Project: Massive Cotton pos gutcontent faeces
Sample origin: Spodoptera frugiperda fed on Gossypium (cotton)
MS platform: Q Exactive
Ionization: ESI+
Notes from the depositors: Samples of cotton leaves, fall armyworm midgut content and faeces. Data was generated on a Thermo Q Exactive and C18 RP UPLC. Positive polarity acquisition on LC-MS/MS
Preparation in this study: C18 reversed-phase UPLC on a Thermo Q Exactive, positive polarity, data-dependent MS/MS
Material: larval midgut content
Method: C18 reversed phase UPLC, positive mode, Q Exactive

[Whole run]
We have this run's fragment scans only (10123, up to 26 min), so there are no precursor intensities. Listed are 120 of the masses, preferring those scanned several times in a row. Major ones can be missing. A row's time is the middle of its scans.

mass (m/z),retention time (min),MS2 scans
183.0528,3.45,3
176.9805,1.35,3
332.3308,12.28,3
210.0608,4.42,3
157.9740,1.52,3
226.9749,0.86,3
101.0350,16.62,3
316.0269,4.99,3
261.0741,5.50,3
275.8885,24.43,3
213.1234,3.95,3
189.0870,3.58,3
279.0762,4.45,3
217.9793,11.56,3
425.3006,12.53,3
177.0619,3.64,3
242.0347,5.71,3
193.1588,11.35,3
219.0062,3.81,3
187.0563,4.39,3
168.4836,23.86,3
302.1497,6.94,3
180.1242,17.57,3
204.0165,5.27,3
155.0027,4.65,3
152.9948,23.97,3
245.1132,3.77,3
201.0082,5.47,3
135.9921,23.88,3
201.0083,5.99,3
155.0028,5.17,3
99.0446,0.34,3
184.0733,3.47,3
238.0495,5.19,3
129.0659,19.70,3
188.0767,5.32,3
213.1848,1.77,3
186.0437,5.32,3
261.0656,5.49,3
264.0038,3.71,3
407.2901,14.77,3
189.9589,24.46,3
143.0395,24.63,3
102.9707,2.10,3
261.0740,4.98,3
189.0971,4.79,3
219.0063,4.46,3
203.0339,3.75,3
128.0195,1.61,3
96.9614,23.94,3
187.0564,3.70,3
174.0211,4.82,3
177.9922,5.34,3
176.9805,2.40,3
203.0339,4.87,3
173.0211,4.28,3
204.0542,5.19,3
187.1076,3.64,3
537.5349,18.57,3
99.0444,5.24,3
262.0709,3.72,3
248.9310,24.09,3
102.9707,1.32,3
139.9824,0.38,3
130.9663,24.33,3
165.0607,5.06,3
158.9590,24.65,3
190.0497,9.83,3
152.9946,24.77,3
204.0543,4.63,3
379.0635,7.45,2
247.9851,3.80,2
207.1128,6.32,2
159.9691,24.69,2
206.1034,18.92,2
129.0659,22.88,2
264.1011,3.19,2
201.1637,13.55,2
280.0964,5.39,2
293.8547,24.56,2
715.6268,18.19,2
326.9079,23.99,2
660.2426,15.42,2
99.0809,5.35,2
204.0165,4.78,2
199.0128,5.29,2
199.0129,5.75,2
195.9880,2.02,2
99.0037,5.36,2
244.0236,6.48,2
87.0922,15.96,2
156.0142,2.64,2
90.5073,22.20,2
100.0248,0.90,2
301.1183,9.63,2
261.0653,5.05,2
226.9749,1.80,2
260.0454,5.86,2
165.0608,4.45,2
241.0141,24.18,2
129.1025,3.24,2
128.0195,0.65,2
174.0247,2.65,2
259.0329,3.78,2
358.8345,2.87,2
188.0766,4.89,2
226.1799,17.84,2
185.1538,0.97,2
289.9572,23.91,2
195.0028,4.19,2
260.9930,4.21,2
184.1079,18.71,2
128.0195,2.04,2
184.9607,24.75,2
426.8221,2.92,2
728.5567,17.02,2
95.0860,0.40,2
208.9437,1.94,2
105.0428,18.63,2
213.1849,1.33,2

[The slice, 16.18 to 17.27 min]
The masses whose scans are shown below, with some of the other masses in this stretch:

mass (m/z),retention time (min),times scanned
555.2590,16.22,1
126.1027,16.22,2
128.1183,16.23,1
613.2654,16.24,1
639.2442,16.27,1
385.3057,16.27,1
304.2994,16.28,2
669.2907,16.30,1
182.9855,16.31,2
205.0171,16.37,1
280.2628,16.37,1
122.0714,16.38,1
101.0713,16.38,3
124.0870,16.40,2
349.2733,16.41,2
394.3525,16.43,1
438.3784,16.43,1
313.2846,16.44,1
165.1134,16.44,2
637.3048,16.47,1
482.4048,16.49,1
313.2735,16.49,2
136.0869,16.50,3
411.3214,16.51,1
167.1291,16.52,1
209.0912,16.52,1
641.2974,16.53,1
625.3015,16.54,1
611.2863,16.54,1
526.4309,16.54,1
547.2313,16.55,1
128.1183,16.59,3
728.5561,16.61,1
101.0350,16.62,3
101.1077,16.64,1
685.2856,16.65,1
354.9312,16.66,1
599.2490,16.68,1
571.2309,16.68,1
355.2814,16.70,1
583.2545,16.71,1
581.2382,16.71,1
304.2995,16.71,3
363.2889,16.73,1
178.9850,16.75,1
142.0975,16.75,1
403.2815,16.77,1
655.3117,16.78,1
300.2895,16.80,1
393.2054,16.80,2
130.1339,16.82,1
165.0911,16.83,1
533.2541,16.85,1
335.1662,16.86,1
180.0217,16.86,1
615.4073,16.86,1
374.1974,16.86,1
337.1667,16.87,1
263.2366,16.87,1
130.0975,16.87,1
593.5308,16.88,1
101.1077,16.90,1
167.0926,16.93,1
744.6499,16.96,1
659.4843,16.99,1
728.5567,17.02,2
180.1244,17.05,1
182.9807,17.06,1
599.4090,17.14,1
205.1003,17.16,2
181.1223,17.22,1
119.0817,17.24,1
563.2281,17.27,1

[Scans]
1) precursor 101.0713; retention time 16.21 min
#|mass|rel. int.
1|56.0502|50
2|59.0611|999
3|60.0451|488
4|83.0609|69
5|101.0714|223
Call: Ion formula C4H9N2O+; adduct and structure open. Estimated probability 0.95.
Peaks: 101.0714 precursor; 83.0609 C4H7N2+ (H2O lost); 60.0451 C2H6NO+ (C2H3N lost); 59.0611 C2H7N2+ (C2H2O lost); 56.0502 C3H6N+ (CH3NO lost)

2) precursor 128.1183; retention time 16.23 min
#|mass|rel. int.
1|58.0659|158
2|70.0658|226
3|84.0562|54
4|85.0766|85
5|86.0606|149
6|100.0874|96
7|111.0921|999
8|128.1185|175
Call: Ion formula C6H14N3+; adduct and structure open. Estimated probability 1.00.
Structure candidates for C6H13N3 [M+H]+, most likely first: (2-methyl-1,4,5,6-tetrahydropyrimidin-6-yl)methanamine, CC1=NCCC(CN)N1 0.12; 3-(3-aminopropylamino)propanenitrile, N#CCCNCCCN 0.06; other 0.82
Peaks: 128.1185 precursor; 111.0921 C6H11N2+ (NH3 lost); 100.0874 C4H10N3+ (C2H4 lost); 85.0766 C4H9N2+ (C2H5N lost); 84.0562 C3H6N3+ (C3H8 lost); 70.0658 C4H8N+ (C2H6N2 lost); 58.0659 C3H8N+ (C3H6N2 lost)

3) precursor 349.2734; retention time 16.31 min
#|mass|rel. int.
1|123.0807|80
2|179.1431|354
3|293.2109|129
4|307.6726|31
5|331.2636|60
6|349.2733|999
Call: Ion formula C22H37O3+; adduct and structure open. Estimated probability 0.99.
Peaks: 349.2733 precursor; 331.2636 C22H35O2+ (H2O lost); 293.2109 C18H29O3+ (C4H8 lost); 179.1431 C12H19O+; 123.0807 C8H11O+

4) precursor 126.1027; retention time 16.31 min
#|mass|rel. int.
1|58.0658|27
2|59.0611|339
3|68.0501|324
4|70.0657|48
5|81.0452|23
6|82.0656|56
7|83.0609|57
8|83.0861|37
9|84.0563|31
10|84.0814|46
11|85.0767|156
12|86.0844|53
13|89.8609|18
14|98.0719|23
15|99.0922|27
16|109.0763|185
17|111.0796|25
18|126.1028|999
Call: Ion formula C6H12N3+; adduct and structure open. Estimated probability 1.00.
Peaks: 126.1028 precursor; 109.0763 C6H9N2+ (NH3 lost); 99.0922 C5H11N2+ (HCN lost); 98.0719 C4H8N3+ (C2H4 lost); 85.0767 C4H9N2+ (C2H3N lost); 84.0814 C5H10N+ (CH2N2 lost); 84.0563 C3H6N3+ (C3H6 lost); 83.0609 C4H7N2+ (C2H5N lost); 82.0656 C5H8N+ (CH4N2 lost); 81.0452 C4H5N2+ (C2H7N lost); 70.0657 C4H8N+ (C2H4N2 lost); 68.0501 C4H6N+ (C2H6N2 lost); 59.0611 C2H7N2+ (C4H5N lost); 58.0658 C3H8N+ (C3H4N2 lost)

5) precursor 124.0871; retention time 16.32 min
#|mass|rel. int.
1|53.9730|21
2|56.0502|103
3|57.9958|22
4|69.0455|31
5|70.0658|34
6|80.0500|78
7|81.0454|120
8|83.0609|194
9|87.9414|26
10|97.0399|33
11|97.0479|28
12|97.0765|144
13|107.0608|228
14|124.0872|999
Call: Ion formula C6H10N3+; adduct and structure open. Estimated probability 1.00.
Peaks: 124.0872 precursor; 107.0608 C6H7N2+ (NH3 lost); 97.0765 C5H9N2+ (HCN lost); 83.0609 C4H7N2+ (C2H3N lost); 81.0454 C4H5N2+ (C2H5N lost); 80.0500 C5H6N+ (CH4N2 lost); 70.0658 C4H8N+ (C2H2N2 lost); 69.0455 C3H5N2+ (C3H5N lost); 56.0502 C3H6N+ (C3H4N2 lost)

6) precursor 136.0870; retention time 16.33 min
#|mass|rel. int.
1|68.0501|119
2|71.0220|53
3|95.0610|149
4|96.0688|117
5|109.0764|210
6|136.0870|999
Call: Ion formula C7H10N3+; adduct and structure open. Estimated probability 1.00.
Peaks: 136.0870 precursor; 109.0764 C6H9N2+ (HCN lost); 95.0610 C5H7N2+ (C2H3N lost); 68.0501 C4H6N+ (C3H4N2 lost)

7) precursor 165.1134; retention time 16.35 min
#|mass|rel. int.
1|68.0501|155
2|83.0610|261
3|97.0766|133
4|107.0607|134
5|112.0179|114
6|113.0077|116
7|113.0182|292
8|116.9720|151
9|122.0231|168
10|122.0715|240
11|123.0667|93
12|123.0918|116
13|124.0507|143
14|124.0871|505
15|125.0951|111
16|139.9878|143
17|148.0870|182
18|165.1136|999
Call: Ion formula C8H13N4+; adduct and structure open. Estimated probability 1.00.
Peaks: 165.1136 precursor; 148.0870 C8H10N3+ (NH3 lost); 124.0871 C6H10N3+ (C2H3N lost); 123.0918 C7H11N2+ (CH2N2 lost); 123.0667 C5H7N4+ (C3H6 lost); 122.0715 C6H8N3+ (C2H5N lost); 107.0607 C6H7N2+ (C2H6N2 lost); 97.0766 C5H9N2+ (C3H4N2 lost); 83.0610 C4H7N2+ (C4H6N2 lost); 68.0501 C4H6N+ (C4H7N3 lost)

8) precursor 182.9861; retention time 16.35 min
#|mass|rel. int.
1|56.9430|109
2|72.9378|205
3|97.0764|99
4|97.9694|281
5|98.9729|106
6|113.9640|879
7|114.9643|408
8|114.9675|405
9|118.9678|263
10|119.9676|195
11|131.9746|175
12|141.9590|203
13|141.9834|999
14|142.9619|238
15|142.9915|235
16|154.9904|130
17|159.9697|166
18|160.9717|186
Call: Reads as inorganic or metal-containing ion. Estimated probability 0.65.

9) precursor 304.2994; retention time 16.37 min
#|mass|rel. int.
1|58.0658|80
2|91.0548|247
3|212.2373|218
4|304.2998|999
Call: [M]+ of C21H38N: Benzododecinium, CCCCCCCCCCCC[N+](C)(C)Cc1ccccc1, or an isomer much like it. Estimated probability 0.96. Likely class: Benzene and substituted derivatives.
Peaks: 304.2998 precursor; 212.2373 C14H30N+ (C7H8 lost); 91.0548 C7H7+; 58.0658 C3H8N+

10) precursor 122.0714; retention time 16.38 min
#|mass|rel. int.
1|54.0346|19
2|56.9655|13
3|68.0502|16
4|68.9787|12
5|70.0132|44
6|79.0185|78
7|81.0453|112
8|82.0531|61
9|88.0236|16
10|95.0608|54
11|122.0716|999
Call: Ion formula C6H8N3+; adduct and structure open. Estimated probability 0.94.
Peaks: 122.0716 precursor; 95.0608 C5H7N2+ (HCN lost); 81.0453 C4H5N2+ (C2H3N lost); 68.0502 C4H6N+ (C2H2N2 lost); 54.0346 C3H4N+ (C3H4N2 lost)

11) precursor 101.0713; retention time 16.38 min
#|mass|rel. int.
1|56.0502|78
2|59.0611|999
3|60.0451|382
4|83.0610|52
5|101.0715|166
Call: Ion formula C4H9N2O+; adduct and structure open. Estimated probability 0.95.
Peaks: 101.0715 precursor; 83.0610 C4H7N2+ (H2O lost); 60.0451 C2H6NO+ (C2H3N lost); 59.0611 C2H7N2+ (C2H2O lost); 56.0502 C3H6N+ (CH3NO lost)

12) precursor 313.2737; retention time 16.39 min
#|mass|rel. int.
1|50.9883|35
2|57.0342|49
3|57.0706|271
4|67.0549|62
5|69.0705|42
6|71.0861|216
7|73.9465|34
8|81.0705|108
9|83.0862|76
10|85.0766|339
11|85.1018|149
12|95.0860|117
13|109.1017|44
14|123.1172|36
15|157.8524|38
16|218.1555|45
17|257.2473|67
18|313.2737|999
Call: Ion formula C19H37O3+; adduct and structure open. Estimated probability 1.00. Likely class: Glycerolipids.
Peaks: 313.2737 precursor; 123.1172 C9H15+; 109.1017 C8H13+; 95.0860 C7H11+; 85.1018 C6H13+; 83.0862 C6H11+; 81.0705 C6H9+; 71.0861 C5H11+; 69.0705 C5H9+; 67.0549 C5H7+; 57.0706 C4H9+; 57.0342 C3H5O+

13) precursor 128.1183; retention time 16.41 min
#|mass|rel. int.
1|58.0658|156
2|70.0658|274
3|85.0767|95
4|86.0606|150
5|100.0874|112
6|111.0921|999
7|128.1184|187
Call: Ion formula C6H14N3+; adduct and structure open. Estimated probability 1.00.
Structure candidates for C6H13N3 [M+H]+, most likely first: (2-methyl-1,4,5,6-tetrahydropyrimidin-6-yl)methanamine, CC1=NCCC(CN)N1 0.12; 3-(3-aminopropylamino)propanenitrile, N#CCCNCCCN 0.06; other 0.82
Peaks: 128.1184 precursor; 111.0921 C6H11N2+ (NH3 lost); 100.0874 C4H10N3+ (C2H4 lost); 85.0767 C4H9N2+ (C2H5N lost); 70.0658 C4H8N+ (C2H6N2 lost); 58.0658 C3H8N+ (C3H6N2 lost)

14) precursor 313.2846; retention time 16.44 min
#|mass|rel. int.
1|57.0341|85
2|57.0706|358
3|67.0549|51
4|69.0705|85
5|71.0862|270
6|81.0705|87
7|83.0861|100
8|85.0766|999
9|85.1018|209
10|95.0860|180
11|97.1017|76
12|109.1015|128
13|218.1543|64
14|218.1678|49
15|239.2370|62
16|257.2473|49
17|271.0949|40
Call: Ion formula probably C18H37N2O2+. Estimated probability 0.83.
Peaks: 257.2473 C16H33O2+ (C2H4N2 lost); 239.2370 C16H31O+ (C2H6N2O lost); 109.1015 C8H13+; 97.1017 C7H13+; 95.0860 C7H11+; 85.1018 C6H13+; 85.0766 C4H9N2+; 83.0861 C6H11+; 81.0705 C6H9+; 71.0862 C5H11+; 69.0705 C5H9+; 67.0549 C5H7+; 57.0706 C4H9+; 57.0341 C3H5O+

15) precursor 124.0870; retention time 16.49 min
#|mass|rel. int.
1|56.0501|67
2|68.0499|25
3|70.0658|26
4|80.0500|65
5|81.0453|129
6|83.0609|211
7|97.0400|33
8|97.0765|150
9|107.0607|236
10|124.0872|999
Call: Ion formula C6H10N3+; adduct and structure open. Estimated probability 1.00.
Peaks: 124.0872 precursor; 107.0607 C6H7N2+ (NH3 lost); 97.0765 C5H9N2+ (HCN lost); 83.0609 C4H7N2+ (C2H3N lost); 81.0453 C4H5N2+ (C2H5N lost); 80.0500 C5H6N+ (CH4N2 lost); 70.0658 C4H8N+ (C2H2N2 lost); 68.0499 C4H6N+ (C2H4N2 lost); 56.0501 C3H6N+ (C3H4N2 lost)

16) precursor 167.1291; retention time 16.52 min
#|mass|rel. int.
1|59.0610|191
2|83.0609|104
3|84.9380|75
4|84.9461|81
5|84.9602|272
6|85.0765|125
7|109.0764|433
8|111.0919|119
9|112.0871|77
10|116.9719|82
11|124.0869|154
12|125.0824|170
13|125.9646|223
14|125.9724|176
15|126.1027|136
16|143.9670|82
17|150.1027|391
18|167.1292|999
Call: Ion formula C8H15N4+; adduct and structure open. Estimated probability 1.00.
Peaks: 167.1292 precursor; 150.1027 C8H12N3+ (NH3 lost); 126.1027 C6H12N3+ (C2H3N lost); 125.0824 C5H9N4+ (C3H6 lost); 124.0869 C6H10N3+ (C2H5N lost); 112.0871 C5H10N3+ (C3H5N lost); 111.0919 C6H11N2+ (C2H4N2 lost); 109.0764 C6H9N2+ (C2H6N2 lost); 85.0765 C4H9N2+ (C4H6N2 lost); 83.0609 C4H7N2+ (C4H8N2 lost); 59.0610 C2H7N2+

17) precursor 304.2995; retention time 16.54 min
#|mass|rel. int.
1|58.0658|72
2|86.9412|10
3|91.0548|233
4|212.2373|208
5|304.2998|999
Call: [M]+ of C21H38N: Benzododecinium, CCCCCCCCCCCC[N+](C)(C)Cc1ccccc1, or an isomer much like it. Estimated probability 0.95. Likely class: Benzene and substituted derivatives.
Peaks: 304.2998 precursor; 212.2373 C14H30N+ (C7H8 lost); 91.0548 C7H7+; 58.0658 C3H8N+

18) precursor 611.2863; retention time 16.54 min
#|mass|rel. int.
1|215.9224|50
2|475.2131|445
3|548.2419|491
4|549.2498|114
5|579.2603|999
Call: C35H39N4O6+; most likely C35H38N4O6 as [M+H]+. No structure assigned. Estimated probability 0.96. Likely class: Tetrapyrroles and derivatives.
Structure candidates for C35H38N4O6 [M+H]+, most likely first: CCC1c2cc3[nH]c4c(c3C)C(=O)C(C(=O)OC)c4c3nc(cc4[nH]c(cc(n2)C1C)c(C(C)=O)c4C)C(C)C3CCC(=O)O 0.14; CCc1c(C)c2[nH]c1=Cc1[nH]c3c(c1C)C(=O)C(C(=O)OC)C3=C1NC(=Cc3[nH]c(c(C=O)c3C)C=2)C(C)C1CCC(=O)OC 0.05; other 0.81
Peaks: 579.2603 C34H35N4O5+ (CH4O lost); 549.2498 C33H33N4O4+ (C2H6O2 lost); 548.2419 C33H32N4O4+•

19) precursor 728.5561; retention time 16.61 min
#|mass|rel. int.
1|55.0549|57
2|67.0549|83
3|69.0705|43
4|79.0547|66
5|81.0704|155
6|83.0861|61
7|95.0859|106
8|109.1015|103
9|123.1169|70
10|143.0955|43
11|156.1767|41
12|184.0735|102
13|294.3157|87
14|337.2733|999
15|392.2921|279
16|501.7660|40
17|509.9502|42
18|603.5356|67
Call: Ion formula C41H79NO7P+; adduct and structure open.

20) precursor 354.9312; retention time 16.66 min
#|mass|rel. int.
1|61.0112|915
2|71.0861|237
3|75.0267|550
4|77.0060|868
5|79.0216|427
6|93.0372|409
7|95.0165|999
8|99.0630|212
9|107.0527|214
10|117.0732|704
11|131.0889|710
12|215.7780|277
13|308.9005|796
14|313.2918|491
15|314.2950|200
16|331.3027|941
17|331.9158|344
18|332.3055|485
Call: By mass alone: 71.0861 C5H11+. No confident formula. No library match.

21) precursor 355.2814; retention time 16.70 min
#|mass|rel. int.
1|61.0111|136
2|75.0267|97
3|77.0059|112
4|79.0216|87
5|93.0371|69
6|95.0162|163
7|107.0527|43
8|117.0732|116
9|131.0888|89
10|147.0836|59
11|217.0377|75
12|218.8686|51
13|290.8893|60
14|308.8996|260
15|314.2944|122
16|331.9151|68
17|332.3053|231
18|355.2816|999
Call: Ion formula probably C19H40NaO4+. Another ion of the same compound would help confirm this. Some main peaks are unassigned, so the spectrum may be mixed.

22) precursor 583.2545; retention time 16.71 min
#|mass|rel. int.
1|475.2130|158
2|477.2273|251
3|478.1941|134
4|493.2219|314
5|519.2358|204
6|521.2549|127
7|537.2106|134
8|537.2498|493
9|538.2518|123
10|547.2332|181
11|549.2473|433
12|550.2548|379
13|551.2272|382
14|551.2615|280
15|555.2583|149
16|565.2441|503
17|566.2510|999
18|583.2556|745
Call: Ion formula probably C33H35N4O6+.

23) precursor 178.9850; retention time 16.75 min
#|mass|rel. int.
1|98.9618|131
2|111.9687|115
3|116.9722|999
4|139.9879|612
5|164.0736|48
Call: Reads as inorganic or metal-containing ion. Estimated probability 0.80.

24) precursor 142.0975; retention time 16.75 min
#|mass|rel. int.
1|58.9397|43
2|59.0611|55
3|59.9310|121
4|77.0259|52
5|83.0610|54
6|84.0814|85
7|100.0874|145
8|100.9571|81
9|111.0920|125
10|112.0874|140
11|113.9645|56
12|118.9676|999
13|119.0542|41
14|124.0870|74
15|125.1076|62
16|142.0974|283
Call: Ion formula C6H12N3O+; adduct and structure open. This scan alone may not settle the call. Some main peaks are unassigned, so the spectrum may be mixed.

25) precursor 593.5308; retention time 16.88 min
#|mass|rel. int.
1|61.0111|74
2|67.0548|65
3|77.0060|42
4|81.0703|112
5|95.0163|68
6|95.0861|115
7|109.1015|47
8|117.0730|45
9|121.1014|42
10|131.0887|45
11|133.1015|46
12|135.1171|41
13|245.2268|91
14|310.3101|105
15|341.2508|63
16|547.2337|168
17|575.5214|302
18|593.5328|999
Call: Losses from the precursor: H2O to 575.5214. By mass alone: 135.1171 C10H15+, 133.1015 C10H13+, 121.1014 C9H13+, 109.1015 C8H13+, 95.0861 C7H11+, 81.0703 C6H9+, 67.0548 C5H7+. No confident formula. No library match.

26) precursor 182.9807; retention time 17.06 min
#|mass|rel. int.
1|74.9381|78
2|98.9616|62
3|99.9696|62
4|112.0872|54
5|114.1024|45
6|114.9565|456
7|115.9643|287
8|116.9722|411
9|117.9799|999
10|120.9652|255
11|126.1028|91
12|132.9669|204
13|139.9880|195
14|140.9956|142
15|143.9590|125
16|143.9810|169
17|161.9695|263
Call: Reads as inorganic or metal-containing ion. Estimated probability 0.80.

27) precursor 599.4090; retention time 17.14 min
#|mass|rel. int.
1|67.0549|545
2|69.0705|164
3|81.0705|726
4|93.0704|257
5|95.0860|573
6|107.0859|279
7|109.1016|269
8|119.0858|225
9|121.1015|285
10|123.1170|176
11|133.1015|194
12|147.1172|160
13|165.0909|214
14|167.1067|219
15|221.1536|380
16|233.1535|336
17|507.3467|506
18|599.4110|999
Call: Ion formula probably C40H55O4+. Estimated probability 0.72.
Peaks: 599.4110 precursor; 507.3467 C33H47O4+ (C7H8 lost); 233.1535 C15H21O2+; 221.1536 C14H21O2+; 167.1067 C10H15O2+; 165.0909 C10H13O2+; 147.1172 C11H15+; 133.1015 C10H13+; 123.1170 C9H15+; 121.1015 C9H13+; 119.0858 C9H11+; 109.1016 C8H13+; 107.0859 C8H11+; 95.0860 C7H11+; 93.0704 C7H9+; 81.0705 C6H9+; 69.0705 C5H9+; 67.0549 C5H7+

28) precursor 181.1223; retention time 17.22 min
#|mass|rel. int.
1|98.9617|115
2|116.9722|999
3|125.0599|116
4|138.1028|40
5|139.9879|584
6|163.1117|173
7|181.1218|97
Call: C11H17O2+; most likely C11H16O2 as [M+H]+. No structure assigned. Some main peaks are unassigned, so the spectrum may be mixed.

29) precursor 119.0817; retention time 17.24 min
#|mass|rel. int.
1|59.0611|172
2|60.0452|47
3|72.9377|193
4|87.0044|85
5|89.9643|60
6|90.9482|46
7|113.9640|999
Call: Ion formula probably C4H11N2O2+. This scan alone may not settle the call. Some main peaks are unassigned, so the spectrum may be mixed.

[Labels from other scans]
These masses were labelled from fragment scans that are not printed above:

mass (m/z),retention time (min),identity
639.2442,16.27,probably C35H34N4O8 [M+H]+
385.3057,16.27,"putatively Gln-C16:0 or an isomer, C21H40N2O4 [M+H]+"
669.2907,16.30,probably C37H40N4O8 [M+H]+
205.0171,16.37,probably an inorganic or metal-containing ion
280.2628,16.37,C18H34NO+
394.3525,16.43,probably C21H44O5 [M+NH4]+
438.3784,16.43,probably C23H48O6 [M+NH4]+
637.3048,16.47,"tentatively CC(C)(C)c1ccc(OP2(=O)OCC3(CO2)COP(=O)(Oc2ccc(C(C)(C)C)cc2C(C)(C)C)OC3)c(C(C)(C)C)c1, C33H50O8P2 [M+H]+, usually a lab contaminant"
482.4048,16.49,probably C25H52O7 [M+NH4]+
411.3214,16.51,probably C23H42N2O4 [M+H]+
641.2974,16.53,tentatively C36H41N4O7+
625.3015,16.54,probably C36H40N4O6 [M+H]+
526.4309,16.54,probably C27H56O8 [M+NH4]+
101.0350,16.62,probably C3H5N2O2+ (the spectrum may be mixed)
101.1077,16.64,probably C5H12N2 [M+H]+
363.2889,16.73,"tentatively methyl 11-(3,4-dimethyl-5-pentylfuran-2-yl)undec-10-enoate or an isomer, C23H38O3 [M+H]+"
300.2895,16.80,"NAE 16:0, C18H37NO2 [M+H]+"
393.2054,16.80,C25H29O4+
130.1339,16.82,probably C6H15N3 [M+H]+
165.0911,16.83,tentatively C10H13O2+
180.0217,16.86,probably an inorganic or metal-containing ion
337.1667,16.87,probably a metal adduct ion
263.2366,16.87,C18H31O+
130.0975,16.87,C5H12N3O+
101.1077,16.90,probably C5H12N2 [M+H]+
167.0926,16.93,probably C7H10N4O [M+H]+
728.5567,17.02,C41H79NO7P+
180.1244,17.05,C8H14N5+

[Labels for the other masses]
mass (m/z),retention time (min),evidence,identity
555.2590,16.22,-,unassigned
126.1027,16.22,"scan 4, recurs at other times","C6H12N3+ (perhaps background, or a peak's tail)"
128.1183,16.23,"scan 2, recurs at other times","C6H14N3+ (perhaps background, or a peak's tail)"
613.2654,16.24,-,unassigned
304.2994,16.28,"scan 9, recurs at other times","Benzododecinium or an isomer, C21H38N [M]+, usually a lab contaminant (perhaps background, or a peak's tail)"
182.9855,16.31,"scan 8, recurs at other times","probably an inorganic or metal-containing ion (perhaps background, or a peak's tail)"
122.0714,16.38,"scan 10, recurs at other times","C6H8N3+ (perhaps background, or a peak's tail)"
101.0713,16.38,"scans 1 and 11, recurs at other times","C4H9N2O+ (perhaps background, or a peak's tail)"
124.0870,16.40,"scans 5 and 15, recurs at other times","C6H10N3+ (perhaps background, or a peak's tail)"
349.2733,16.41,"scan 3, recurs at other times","C22H37O3+ (perhaps background, or a peak's tail)"
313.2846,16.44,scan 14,tentatively C18H37N2O2+
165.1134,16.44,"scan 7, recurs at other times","C8H13N4+ (perhaps background, or a peak's tail)"
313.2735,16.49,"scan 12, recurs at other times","C19H37O3+ (perhaps background, or a peak's tail)"
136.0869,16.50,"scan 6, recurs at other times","C7H10N3+ (perhaps background, or a peak's tail)"
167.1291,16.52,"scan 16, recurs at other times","C8H15N4+ (perhaps background, or a peak's tail)"
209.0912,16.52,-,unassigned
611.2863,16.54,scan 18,probably C35H38N4O6 [M+H]+
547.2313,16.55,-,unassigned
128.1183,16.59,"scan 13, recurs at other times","C6H14N3+ (perhaps background, or a peak's tail)"
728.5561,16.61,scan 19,probably C41H79NO7P+
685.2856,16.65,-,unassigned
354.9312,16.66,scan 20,unassigned
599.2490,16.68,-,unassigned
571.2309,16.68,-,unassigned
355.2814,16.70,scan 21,tentatively C19H40NaO4+ (the spectrum may be mixed)
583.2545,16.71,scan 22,tentatively C33H35N4O6+
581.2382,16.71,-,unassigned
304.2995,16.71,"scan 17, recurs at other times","Benzododecinium or an isomer, C21H38N [M]+, usually a lab contaminant (perhaps background, or a peak's tail)"
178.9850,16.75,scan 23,probably an inorganic or metal-containing ion
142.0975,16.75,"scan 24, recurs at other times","probably C6H12N3O+ (the spectrum may be mixed) (perhaps background, or a peak's tail)"
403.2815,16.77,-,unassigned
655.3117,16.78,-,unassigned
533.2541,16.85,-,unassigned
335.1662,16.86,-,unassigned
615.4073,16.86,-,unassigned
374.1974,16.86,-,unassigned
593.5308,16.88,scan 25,unassigned
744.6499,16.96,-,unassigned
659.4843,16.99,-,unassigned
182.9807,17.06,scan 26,probably an inorganic or metal-containing ion
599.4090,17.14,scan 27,tentatively C40H55O4+
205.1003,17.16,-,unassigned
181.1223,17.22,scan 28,probably C11H16O2 [M+H]+ (the spectrum may be mixed)
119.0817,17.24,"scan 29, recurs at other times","tentatively C4H11N2O2+ (the spectrum may be mixed) (perhaps background, or a peak's tail)"
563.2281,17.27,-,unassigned